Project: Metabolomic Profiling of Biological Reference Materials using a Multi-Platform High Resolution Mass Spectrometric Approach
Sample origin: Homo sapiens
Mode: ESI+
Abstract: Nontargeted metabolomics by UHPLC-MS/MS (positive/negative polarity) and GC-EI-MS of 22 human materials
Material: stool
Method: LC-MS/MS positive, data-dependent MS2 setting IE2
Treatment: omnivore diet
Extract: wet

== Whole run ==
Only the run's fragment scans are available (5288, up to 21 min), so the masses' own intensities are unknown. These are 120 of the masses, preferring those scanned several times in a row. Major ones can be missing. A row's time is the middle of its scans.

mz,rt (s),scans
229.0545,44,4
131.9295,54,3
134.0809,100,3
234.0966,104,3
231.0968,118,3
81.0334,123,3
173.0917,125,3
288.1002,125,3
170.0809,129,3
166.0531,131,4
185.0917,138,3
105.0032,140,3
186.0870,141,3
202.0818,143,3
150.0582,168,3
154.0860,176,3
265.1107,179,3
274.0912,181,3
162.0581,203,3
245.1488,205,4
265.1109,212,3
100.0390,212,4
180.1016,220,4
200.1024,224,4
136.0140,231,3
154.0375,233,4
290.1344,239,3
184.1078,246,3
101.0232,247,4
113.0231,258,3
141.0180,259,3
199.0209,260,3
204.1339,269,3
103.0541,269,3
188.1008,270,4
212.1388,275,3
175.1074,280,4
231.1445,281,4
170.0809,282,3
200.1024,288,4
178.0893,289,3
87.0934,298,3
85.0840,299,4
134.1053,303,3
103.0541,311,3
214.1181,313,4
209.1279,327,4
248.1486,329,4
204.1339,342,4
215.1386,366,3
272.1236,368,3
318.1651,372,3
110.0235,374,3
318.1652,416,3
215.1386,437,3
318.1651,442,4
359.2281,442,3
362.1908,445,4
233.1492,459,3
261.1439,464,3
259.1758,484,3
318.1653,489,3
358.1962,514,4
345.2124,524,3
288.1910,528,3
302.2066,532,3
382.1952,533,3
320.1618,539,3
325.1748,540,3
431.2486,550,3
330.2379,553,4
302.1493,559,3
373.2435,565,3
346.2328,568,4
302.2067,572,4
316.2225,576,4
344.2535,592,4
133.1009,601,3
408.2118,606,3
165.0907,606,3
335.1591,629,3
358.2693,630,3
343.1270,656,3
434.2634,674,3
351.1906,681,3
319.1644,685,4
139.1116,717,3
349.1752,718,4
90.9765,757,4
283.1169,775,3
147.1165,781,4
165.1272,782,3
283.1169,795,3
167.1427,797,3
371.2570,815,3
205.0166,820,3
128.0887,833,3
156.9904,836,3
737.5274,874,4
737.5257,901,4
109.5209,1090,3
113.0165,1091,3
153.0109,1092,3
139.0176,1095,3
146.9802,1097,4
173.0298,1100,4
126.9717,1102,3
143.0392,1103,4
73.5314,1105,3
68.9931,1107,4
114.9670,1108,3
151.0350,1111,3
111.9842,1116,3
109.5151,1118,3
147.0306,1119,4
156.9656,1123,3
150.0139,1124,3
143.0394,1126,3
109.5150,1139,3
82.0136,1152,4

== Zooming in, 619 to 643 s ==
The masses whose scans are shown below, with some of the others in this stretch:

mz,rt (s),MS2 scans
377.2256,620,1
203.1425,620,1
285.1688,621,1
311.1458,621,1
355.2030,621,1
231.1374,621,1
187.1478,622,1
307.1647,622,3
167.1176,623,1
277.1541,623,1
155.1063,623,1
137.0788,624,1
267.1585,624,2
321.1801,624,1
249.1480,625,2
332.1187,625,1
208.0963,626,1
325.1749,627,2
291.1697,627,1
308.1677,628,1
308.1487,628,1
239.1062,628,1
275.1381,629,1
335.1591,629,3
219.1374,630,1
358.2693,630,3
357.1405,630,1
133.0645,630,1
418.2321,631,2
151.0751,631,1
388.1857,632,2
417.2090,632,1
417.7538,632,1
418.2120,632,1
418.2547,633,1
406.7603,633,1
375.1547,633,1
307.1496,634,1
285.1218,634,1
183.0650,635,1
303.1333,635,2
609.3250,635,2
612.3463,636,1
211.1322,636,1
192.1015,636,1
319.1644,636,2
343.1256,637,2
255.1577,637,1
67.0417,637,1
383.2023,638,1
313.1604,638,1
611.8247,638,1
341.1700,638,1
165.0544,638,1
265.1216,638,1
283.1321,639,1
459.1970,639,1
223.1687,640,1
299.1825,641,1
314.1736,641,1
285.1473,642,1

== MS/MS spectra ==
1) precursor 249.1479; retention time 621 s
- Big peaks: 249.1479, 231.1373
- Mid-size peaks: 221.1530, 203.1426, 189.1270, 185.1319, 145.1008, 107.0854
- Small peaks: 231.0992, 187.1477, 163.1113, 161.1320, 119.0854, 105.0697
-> Ion formula C15H21O3+; adduct and structure open. Estimated probability 1.00. Likely class: Prenol lipids.
Assigned peaks:
- m/z 105.0697 C8H9+
- m/z 107.0854 C8H11+
- m/z 119.0854 C9H11+
- m/z 145.1008 C11H13+
- m/z 161.1320 C12H17+ (C3H4O3 lost)
- m/z 163.1113 C11H15O+ (C4H6O2 lost)
- m/z 185.1319 C14H17+ (CH2O2 + H2O lost)
- m/z 187.1477 C14H19+ (CH2O3 lost)
- m/z 189.1270 C13H17O+ (C2H4O2 lost)
- m/z 203.1426 C14H19O+ (CH2O2 lost)
- m/z 221.1530 C14H21O2+ (CO lost)
- m/z 231.1373 C15H19O2+ (H2O lost)
- m/z 249.1479 C15H21O3+ (precursor)

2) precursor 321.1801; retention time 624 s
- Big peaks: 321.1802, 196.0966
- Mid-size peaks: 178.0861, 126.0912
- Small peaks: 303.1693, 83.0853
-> Ion formula probably C17H25N2O4+. Estimated probability 0.81.
Assigned peaks:
- m/z 83.0853 C6H11+
- m/z 126.0912 C7H12NO+
- m/z 178.0861 C10H12NO2+
- m/z 196.0966 C10H14NO3+
- m/z 303.1693 C17H23N2O3+ (H2O lost)
- m/z 321.1802 C17H25N2O4+ (precursor)

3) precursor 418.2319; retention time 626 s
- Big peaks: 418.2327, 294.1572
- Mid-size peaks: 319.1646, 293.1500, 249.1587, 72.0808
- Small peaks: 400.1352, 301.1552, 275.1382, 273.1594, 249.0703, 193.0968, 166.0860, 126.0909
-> Candidate ion formulas, none certain: C22H32N3O5+, score 0.27. Low-mass fragments fit 126.0909 C7H12NO+, 72.0808 C4H10N+.

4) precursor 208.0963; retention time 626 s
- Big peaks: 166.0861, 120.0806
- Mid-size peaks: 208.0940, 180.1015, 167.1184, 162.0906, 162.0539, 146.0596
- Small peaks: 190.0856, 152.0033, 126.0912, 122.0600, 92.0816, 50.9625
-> Ion formula C11H14NO3+; adduct and structure open. Estimated probability 1.00.
Assigned peaks:
- m/z 120.0806 C8H10N+ (C3H4O3 lost)
- m/z 122.0600 C7H8NO+ (C4H6O2 lost)
- m/z 126.0912 C7H12NO+ (C4H2O2 lost)
- m/z 146.0596 C9H8NO+ (C2H6O2 lost)
- m/z 162.0539 C9H8NO2+ (C2H6O lost)
- m/z 162.0906 C10H12NO+ (CH2O2 lost)
- m/z 166.0861 C9H12NO2+ (C2H2O lost)
- m/z 180.1015 C10H14NO2+ (CO lost)
- m/z 190.0856 C11H12NO2+ (H2O lost)

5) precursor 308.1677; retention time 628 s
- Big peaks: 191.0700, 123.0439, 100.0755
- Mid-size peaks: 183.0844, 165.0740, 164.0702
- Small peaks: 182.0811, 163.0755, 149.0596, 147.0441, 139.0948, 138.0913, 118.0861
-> Ion formula C16H23N2O4+; adduct and structure open. What was isolated is the M+1 isotope of that ion. Estimated probability 0.93.

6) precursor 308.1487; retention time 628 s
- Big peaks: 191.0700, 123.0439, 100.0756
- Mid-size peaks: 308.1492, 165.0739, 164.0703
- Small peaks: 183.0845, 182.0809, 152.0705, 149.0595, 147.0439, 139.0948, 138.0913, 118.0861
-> Ion formula C16H22NO5+; adduct and structure open. Estimated probability 0.98.
Assigned peaks:
- m/z 100.0756 C5H10NO+
- m/z 118.0861 C5H12NO2+
- m/z 123.0439 C7H7O2+
- m/z 138.0913 C8H12NO+
- m/z 147.0439 C9H7O2+
- m/z 149.0595 C9H9O2+
- m/z 152.0705 C8H10NO2+
- m/z 164.0703 C9H10NO2+
- m/z 182.0809 C9H12NO3+
- m/z 191.0700 C11H11O3+
- m/z 308.1492 C16H22NO5+ (precursor)

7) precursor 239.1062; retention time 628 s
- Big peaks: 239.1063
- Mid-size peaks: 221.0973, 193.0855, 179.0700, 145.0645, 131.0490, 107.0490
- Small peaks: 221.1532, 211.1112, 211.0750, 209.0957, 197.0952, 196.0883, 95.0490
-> Ion formula C16H15O2+; adduct and structure open. Estimated probability 1.00.
Assigned peaks:
- m/z 95.0490 C6H7O+
- m/z 107.0490 C7H7O+
- m/z 131.0490 C9H7O+
- m/z 145.0645 C10H9O+ (C6H6O lost)
- m/z 197.0952 C14H13O+ (C2H2O lost)
- m/z 209.0957 C15H13O+ (CH2O lost)
- m/z 211.0750 C14H11O2+ (C2H4 lost)
- m/z 211.1112 C15H15O+ (CO lost)
- m/z 239.1063 C16H15O2+ (precursor)

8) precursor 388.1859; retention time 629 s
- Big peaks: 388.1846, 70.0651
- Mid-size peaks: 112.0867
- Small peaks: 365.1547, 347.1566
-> C20H26N3O5+ fits the precursor's mass; [M+H]+ of C20H25N3O5. Structure not assigned.
Assigned peaks:
- m/z 70.0651 C4H8N+
- m/z 112.0867 C5H10N3+
- m/z 388.1846 C20H26N3O5+ (precursor)

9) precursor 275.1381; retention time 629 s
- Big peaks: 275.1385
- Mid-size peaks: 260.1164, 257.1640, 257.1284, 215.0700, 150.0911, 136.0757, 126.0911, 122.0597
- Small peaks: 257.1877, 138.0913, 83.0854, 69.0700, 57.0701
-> Mass differences fit H2O to 257.1284. Low-mass fragments fit 150.0911 C9H12NO+, 138.0913 C8H12NO+, 136.0757 C8H10NO+, 126.0911 C7H12NO+, 122.0597 C7H8NO+, 83.0854 C6H11+, 69.0700 C5H9+, 57.0701 C4H9+. Possible markers: 136.0757 (tyrosine immonium).

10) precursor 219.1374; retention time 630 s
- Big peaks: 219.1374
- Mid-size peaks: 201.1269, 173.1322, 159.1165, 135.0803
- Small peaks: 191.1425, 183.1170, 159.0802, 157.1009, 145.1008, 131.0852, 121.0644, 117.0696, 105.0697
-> Ion formula C14H19O2+; adduct and structure open. Estimated probability 1.00.
Assigned peaks:
- m/z 105.0697 C8H9+
- m/z 117.0696 C9H9+
- m/z 121.0644 C8H9O+ (C6H10O lost)
- m/z 131.0852 C10H11+ (C4H8O2 lost)
- m/z 135.0803 C9H11O+ (C5H8O lost)
- m/z 145.1008 C11H13+ (C3H6O2 lost)
- m/z 157.1009 C12H13+ (C2H6O2 lost)
- m/z 159.0802 C11H11O+ (C3H8O lost)
- m/z 159.1165 C12H15+ (C2H4O2 lost)
- m/z 173.1322 C13H17+ (CH2O2 lost)
- m/z 183.1170 C14H15+ (2 H2O lost)
- m/z 191.1425 C13H19O+ (CO lost)
- m/z 201.1269 C14H17O+ (H2O lost)
- m/z 219.1374 C14H19O2+ (precursor)

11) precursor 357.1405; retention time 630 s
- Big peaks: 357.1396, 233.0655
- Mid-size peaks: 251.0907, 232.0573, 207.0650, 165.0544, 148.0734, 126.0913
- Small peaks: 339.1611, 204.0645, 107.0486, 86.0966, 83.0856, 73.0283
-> Ion formula probably C17H22N2NaO5+. Another ion of the same compound would help confirm this. Estimated probability 0.83.
Assigned peaks:
- m/z 73.0283 C3H5O2+
- m/z 83.0856 C6H11+
- m/z 86.0966 C5H12N+
- m/z 107.0486 C7H7O+
- m/z 126.0913 C7H12NO+
- m/z 148.0734 C7H11NNaO+
- m/z 165.0544 C9H9O3+
- m/z 204.0645 C11H10NO3+
- m/z 207.0650 C11H11O4+
- m/z 232.0573 C10H11NNaO4+
- m/z 233.0655 C10H12NNaO4+•
- m/z 251.0907 C13H15O5+
- m/z 357.1396 C17H22N2NaO5+ (precursor)

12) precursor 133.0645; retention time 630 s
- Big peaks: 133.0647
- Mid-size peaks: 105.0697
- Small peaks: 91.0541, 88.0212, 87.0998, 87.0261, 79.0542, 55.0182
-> Ion formula C9H9O+; adduct and structure open. Estimated probability 1.00.
Assigned peaks:
- m/z 55.0182 C3H3O+ (C6H6 lost)
- m/z 79.0542 C6H7+ (C3H2O lost)
- m/z 91.0541 C7H7+ (C2H2O lost)
- m/z 105.0697 C8H9+ (CO lost)
- m/z 133.0647 C9H9O+ (precursor)

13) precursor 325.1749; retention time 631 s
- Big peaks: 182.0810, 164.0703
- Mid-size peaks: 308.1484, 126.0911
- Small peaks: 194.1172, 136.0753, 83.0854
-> Ion formula C16H25N2O5+; adduct and structure open. A better scan would help confirm this. Estimated probability 0.92.
Assigned peaks:
- m/z 83.0854 C6H11+
- m/z 126.0911 C7H12NO+
- m/z 136.0753 C8H10NO+
- m/z 164.0703 C9H10NO2+
- m/z 182.0810 C9H12NO3+
- m/z 194.1172 C11H16NO2+
- m/z 308.1484 C16H22NO5+ (NH3 lost)

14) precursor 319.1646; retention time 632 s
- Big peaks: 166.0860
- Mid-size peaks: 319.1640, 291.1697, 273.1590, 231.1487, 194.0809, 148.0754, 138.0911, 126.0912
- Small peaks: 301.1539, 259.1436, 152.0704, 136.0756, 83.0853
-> Ion formula C17H23N2O4+; adduct and structure open. Estimated probability 1.00.
Assigned peaks:
- m/z 83.0853 C6H11+
- m/z 126.0912 C7H12NO+
- m/z 136.0756 C8H10NO+
- m/z 138.0911 C8H12NO+
- m/z 148.0754 C9H10NO+
- m/z 152.0704 C8H10NO2+
- m/z 166.0860 C9H12NO2+
- m/z 194.0809 C10H12NO3+
- m/z 231.1487 C14H19N2O+ (C3H4O3 lost)
- m/z 259.1436 C15H19N2O2+ (C2H4O2 lost)
- m/z 273.1590 C16H21N2O2+ (CH2O2 lost)
- m/z 291.1697 C16H23N2O3+ (CO lost)
- m/z 301.1539 C17H21N2O3+ (H2O lost)
- m/z 319.1640 C17H23N2O4+ (precursor)

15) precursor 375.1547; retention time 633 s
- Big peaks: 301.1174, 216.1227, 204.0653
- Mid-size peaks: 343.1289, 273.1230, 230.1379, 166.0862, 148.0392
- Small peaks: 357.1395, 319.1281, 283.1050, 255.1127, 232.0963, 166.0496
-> Ion C19H23N2O6+, likely [M+H]+ of C19H22N2O6; structure open. Estimated probability 0.79.
Assigned peaks:
- m/z 148.0392 C8H6NO2+
- m/z 166.0496 C8H8NO3+
- m/z 166.0862 C9H12NO2+
- m/z 204.0653 C11H10NO3+
- m/z 216.1227 C10H18NO4+
- m/z 232.0963 C13H14NO3+
- m/z 255.1127 C15H15N2O2+
- m/z 273.1230 C15H17N2O3+
- m/z 301.1174 C16H17N2O4+ (C3H6O2 lost)
- m/z 319.1281 C16H19N2O5+ (C3H4O lost)
- m/z 343.1289 C18H19N2O5+ (CH4O lost)

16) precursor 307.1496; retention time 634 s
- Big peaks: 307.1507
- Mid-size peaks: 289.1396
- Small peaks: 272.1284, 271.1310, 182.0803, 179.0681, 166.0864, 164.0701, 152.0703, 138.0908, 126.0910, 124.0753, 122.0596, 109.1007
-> Formula C12H22N2O7 ([M+H]+), rings plus double bonds: 3. No structure assigned.
Assigned peaks:
- m/z 109.1007 C8H13+
- m/z 122.0596 C7H8NO+
- m/z 124.0753 C7H10NO+
- m/z 126.0910 C7H12NO+
- m/z 138.0908 C8H12NO+
- m/z 152.0703 C8H10NO2+
- m/z 164.0701 C9H10NO2+
- m/z 166.0864 C9H12NO2+
- m/z 182.0803 C9H12NO3+
- m/z 289.1396 C12H21N2O6+ (H2O lost)
- m/z 307.1507 C12H23N2O7+ (precursor)

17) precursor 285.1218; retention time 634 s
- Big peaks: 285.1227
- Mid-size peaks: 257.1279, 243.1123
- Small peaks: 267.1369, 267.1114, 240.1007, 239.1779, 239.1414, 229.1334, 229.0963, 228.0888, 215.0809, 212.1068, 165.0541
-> Ion formula C16H17N2O3+; adduct and structure open. Estimated probability 0.99.
Assigned peaks:
- m/z 165.0541 C9H9O3+
- m/z 212.1068 C14H14NO+ (C2H3NO2 lost)
- m/z 215.0809 C12H11N2O2+ (C4H6O lost)
- m/z 229.0963 C13H13N2O2+ (C3H4O lost)
- m/z 229.1334 C14H17N2O+ (C2O2 lost)
- m/z 240.1007 C15H14NO2+ (CH3NO lost)
- m/z 243.1123 C14H15N2O2+ (C2H2O lost)
- m/z 257.1279 C15H17N2O2+ (CO lost)
- m/z 267.1114 C16H15N2O2+ (H2O lost)
- m/z 285.1227 C16H17N2O3+ (precursor)
Candidates for C16H16N2O3 [M+H]+, with the chance of each:
- CCCc1cc(=O)[nH]c2c1C(=O)C1=C(NC=CC1C)C2=O 0.06
- CCC1=C(C)C(=O)n2c1cc1c(C)c(C=O)c(C)n1c2=O 0.04
- something else 0.90

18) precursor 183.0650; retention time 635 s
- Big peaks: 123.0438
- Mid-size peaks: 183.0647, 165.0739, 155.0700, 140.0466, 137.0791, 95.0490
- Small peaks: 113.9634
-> Level 2: Syringaldehyde | C9H10O4 | [M+H]+ | COc1cc(C=O)cc(OC)c1O. Belongs to Benzenoids / Phenols.
Assigned peaks:
- m/z 95.0490 C6H7O+ (C3H4O3 lost)
- m/z 123.0438 C7H7O2+ (C2H4O2 lost)
- m/z 140.0466 C7H8O3+•
- m/z 155.0700 C8H11O3+ (CO lost)
- m/z 183.0647 C9H11O4+ (precursor)

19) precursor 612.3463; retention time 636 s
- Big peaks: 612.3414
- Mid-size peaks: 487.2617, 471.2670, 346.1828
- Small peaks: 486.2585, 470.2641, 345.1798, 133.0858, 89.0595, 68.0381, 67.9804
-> Ion formula probably C33H47N4O7+. What was isolated is the M+1 isotope of that ion.

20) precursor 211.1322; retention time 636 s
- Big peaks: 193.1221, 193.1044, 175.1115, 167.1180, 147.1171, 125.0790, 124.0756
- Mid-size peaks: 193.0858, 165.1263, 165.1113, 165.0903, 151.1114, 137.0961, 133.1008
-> Ion formula C12H19O3+; adduct and structure open. Estimated probability 0.99.
Assigned peaks:
- m/z 133.1008 C10H13+ (C2H6O3 lost)
- m/z 137.0961 C9H13O+ (C3H6O2 lost)
- m/z 147.1171 C11H15+ (CH2O2 + H2O lost)
- m/z 151.1114 C10H15O+ (C2H4O2 lost)
- m/z 165.0903 C10H13O2+ (C2H6O lost)
- m/z 165.1263 C11H17O+ (CH2O2 lost)
- m/z 175.1115 C12H15O+ (2 H2O lost)
- m/z 193.1221 C12H17O2+ (H2O lost)

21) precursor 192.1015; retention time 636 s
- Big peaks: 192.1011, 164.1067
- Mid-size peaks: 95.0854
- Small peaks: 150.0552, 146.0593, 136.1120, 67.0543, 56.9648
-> Ion formula C11H14NO2+; adduct and structure open. Estimated probability 0.98.
Assigned peaks:
- m/z 67.0543 C5H7+
- m/z 95.0854 C7H11+ (C4H3NO2 lost)
- m/z 136.1120 C9H14N+ (C2O2 lost)
- m/z 146.0593 C9H8NO+ (C2H6O lost)
- m/z 150.0552 C8H8NO2+ (C3H6 lost)
- m/z 164.1067 C10H14NO+ (CO lost)
- m/z 192.1011 C11H14NO2+ (precursor)

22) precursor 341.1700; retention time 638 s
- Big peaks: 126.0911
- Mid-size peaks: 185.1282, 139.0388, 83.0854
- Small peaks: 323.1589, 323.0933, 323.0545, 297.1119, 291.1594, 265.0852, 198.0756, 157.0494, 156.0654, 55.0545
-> Ion formula probably C16H25N2O6+. Estimated probability 0.81.
Assigned peaks:
- m/z 55.0545 C4H7+
- m/z 83.0854 C6H11+
- m/z 126.0911 C7H12NO+
- m/z 139.0388 C7H7O3+
- m/z 156.0654 C7H10NO3+
- m/z 157.0494 C7H9O4+
- m/z 185.1282 C9H17N2O2+
- m/z 198.0756 C9H12NO4+
- m/z 323.1589 C16H23N2O5+ (H2O lost)

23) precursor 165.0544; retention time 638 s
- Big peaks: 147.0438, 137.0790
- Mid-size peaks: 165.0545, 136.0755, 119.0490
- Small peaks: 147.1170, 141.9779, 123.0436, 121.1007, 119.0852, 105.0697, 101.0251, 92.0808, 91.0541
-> Ion formula C9H9O3+; adduct and structure open.

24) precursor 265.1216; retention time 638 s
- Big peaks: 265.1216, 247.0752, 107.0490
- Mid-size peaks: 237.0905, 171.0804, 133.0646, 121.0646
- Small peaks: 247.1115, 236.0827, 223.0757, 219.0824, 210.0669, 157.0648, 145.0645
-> Ion formula C18H17O2+; adduct and structure open. Estimated probability 1.00.
Assigned peaks:
- m/z 107.0490 C7H7O+
- m/z 121.0646 C8H9O+
- m/z 133.0646 C9H9O+
- m/z 145.0645 C10H9O+
- m/z 157.0648 C11H9O+
- m/z 171.0804 C12H11O+ (C6H6O lost)
- m/z 223.0757 C15H11O2+ (C3H6 lost)
- m/z 237.0905 C16H13O2+ (C2H4 lost)
- m/z 247.1115 C18H15O+ (H2O lost)
- m/z 265.1216 C18H17O2+ (precursor)

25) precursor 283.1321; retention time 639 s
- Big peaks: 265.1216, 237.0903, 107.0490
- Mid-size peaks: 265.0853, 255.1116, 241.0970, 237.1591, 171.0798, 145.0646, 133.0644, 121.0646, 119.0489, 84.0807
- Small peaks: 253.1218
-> Level 4: C18H19O3+.
Assigned peaks:
- m/z 107.0490 C7H7O+
- m/z 119.0489 C8H7O+
- m/z 121.0646 C8H9O+
- m/z 133.0644 C9H9O+
- m/z 145.0646 C10H9O+
- m/z 171.0798 C12H11O+
- m/z 237.0903 C16H13O2+ (C2H6O lost)
- m/z 253.1218 C17H17O2+ (CH2O lost)
- m/z 265.1216 C18H17O2+ (H2O lost)

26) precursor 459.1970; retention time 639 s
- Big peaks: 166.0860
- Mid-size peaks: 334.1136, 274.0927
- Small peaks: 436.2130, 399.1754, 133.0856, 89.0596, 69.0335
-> Candidate ion formulas, none certain: C20H31N2O10+, score 0.14. Low-mass fragments fit 133.0856 C6H13O3+, 89.0596 C4H9O2+.

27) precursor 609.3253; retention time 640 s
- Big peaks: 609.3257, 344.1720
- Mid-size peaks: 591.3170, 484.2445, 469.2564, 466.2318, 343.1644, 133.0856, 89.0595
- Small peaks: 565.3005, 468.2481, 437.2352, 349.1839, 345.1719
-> Low-mass fragments fit 133.0856 C6H13O3+, 89.0595 C4H9O2+. Possible markers: 133.0856 (polyethylene glycol unit), 89.0595 (polyethylene glycol unit).

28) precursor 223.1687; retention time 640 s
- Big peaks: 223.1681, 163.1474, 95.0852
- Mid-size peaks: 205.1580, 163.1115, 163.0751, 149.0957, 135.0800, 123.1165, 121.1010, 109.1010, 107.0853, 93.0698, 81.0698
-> Ion formula C14H23O2+; adduct and structure open. Estimated probability 1.00.
Assigned peaks:
- m/z 81.0698 C6H9+
- m/z 93.0698 C7H9+
- m/z 95.0852 C7H11+
- m/z 107.0853 C8H11+
- m/z 109.1010 C8H13+
- m/z 121.1010 C9H13+
- m/z 123.1165 C9H15+
- m/z 135.0800 C9H11O+ (C5H12O lost)
- m/z 149.0957 C10H13O+ (C4H10O lost)
- m/z 163.1115 C11H15O+ (C3H8O lost)
- m/z 163.1474 C12H19+ (C2H4O2 lost)
- m/z 205.1580 C14H21O+ (H2O lost)
- m/z 223.1681 C14H23O2+ (precursor)

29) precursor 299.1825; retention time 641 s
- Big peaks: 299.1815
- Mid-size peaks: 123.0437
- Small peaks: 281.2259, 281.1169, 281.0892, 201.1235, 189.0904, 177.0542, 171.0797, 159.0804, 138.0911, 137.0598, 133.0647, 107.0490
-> Low-mass fragments fit 138.0911 C8H12NO+.

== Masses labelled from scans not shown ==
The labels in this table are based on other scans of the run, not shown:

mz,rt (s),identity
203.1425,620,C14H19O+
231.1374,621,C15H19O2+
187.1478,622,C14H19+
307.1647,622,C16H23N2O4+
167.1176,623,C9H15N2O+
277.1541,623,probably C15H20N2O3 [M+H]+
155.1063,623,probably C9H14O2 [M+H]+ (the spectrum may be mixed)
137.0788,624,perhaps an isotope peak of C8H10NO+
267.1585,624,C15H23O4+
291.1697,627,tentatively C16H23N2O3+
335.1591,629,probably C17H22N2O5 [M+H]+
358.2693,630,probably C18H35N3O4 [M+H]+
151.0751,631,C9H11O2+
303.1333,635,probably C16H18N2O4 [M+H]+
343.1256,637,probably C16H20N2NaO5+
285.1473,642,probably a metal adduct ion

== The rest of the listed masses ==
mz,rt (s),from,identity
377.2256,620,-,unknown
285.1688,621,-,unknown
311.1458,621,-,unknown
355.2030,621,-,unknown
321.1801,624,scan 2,tentatively C17H25N2O4+
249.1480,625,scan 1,C15H21O3+
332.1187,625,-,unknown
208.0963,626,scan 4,C11H14NO3+
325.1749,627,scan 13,probably C16H25N2O5+
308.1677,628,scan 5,perhaps an isotope peak of C16H23N2O4+
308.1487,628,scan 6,C16H22NO5+
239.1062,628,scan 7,C16H15O2+
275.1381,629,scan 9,unknown
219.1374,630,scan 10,C14H19O2+
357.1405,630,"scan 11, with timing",probably [M+Na]+ of the molecule that gives 335.1591 (C17H22N2O5)
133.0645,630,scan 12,C9H9O+
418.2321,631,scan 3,unknown
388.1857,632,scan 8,probably C20H25N3O5 [M+H]+
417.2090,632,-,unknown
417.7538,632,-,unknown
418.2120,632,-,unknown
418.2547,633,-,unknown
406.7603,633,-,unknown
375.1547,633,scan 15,probably C19H22N2O6 [M+H]+
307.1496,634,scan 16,probably C12H22N2O7 [M+H]+
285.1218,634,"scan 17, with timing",probably [M+H-H2O]+ of the molecule that gives 303.1333 (C16H18N2O4)
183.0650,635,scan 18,"putatively Syringaldehyde, C9H10O4 [M+H]+"
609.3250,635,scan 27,unknown
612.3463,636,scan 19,perhaps an isotope peak of C33H47N4O7+
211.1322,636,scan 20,C12H19O3+
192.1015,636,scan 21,C11H14NO2+
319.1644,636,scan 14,C17H23N2O4+
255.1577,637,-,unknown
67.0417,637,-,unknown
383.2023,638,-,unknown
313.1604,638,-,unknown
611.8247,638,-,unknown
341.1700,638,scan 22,tentatively C16H25N2O6+
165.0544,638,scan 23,probably C9H9O3+
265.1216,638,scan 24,C18H17O2+
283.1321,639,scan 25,C18H19O3+
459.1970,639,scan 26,unknown
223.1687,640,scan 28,C14H23O2+
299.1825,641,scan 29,unknown
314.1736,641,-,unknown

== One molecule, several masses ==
- At 629 s, 2 masses probably come from one molecule, C17H22N2O5: 335.1591 [M+H]+ and 357.1405 [M+Na]+.
- At 635 s, 2 masses probably come from one molecule, C16H18N2O4: 303.1333 [M+H]+ and 285.1218 [M+H-H2O]+.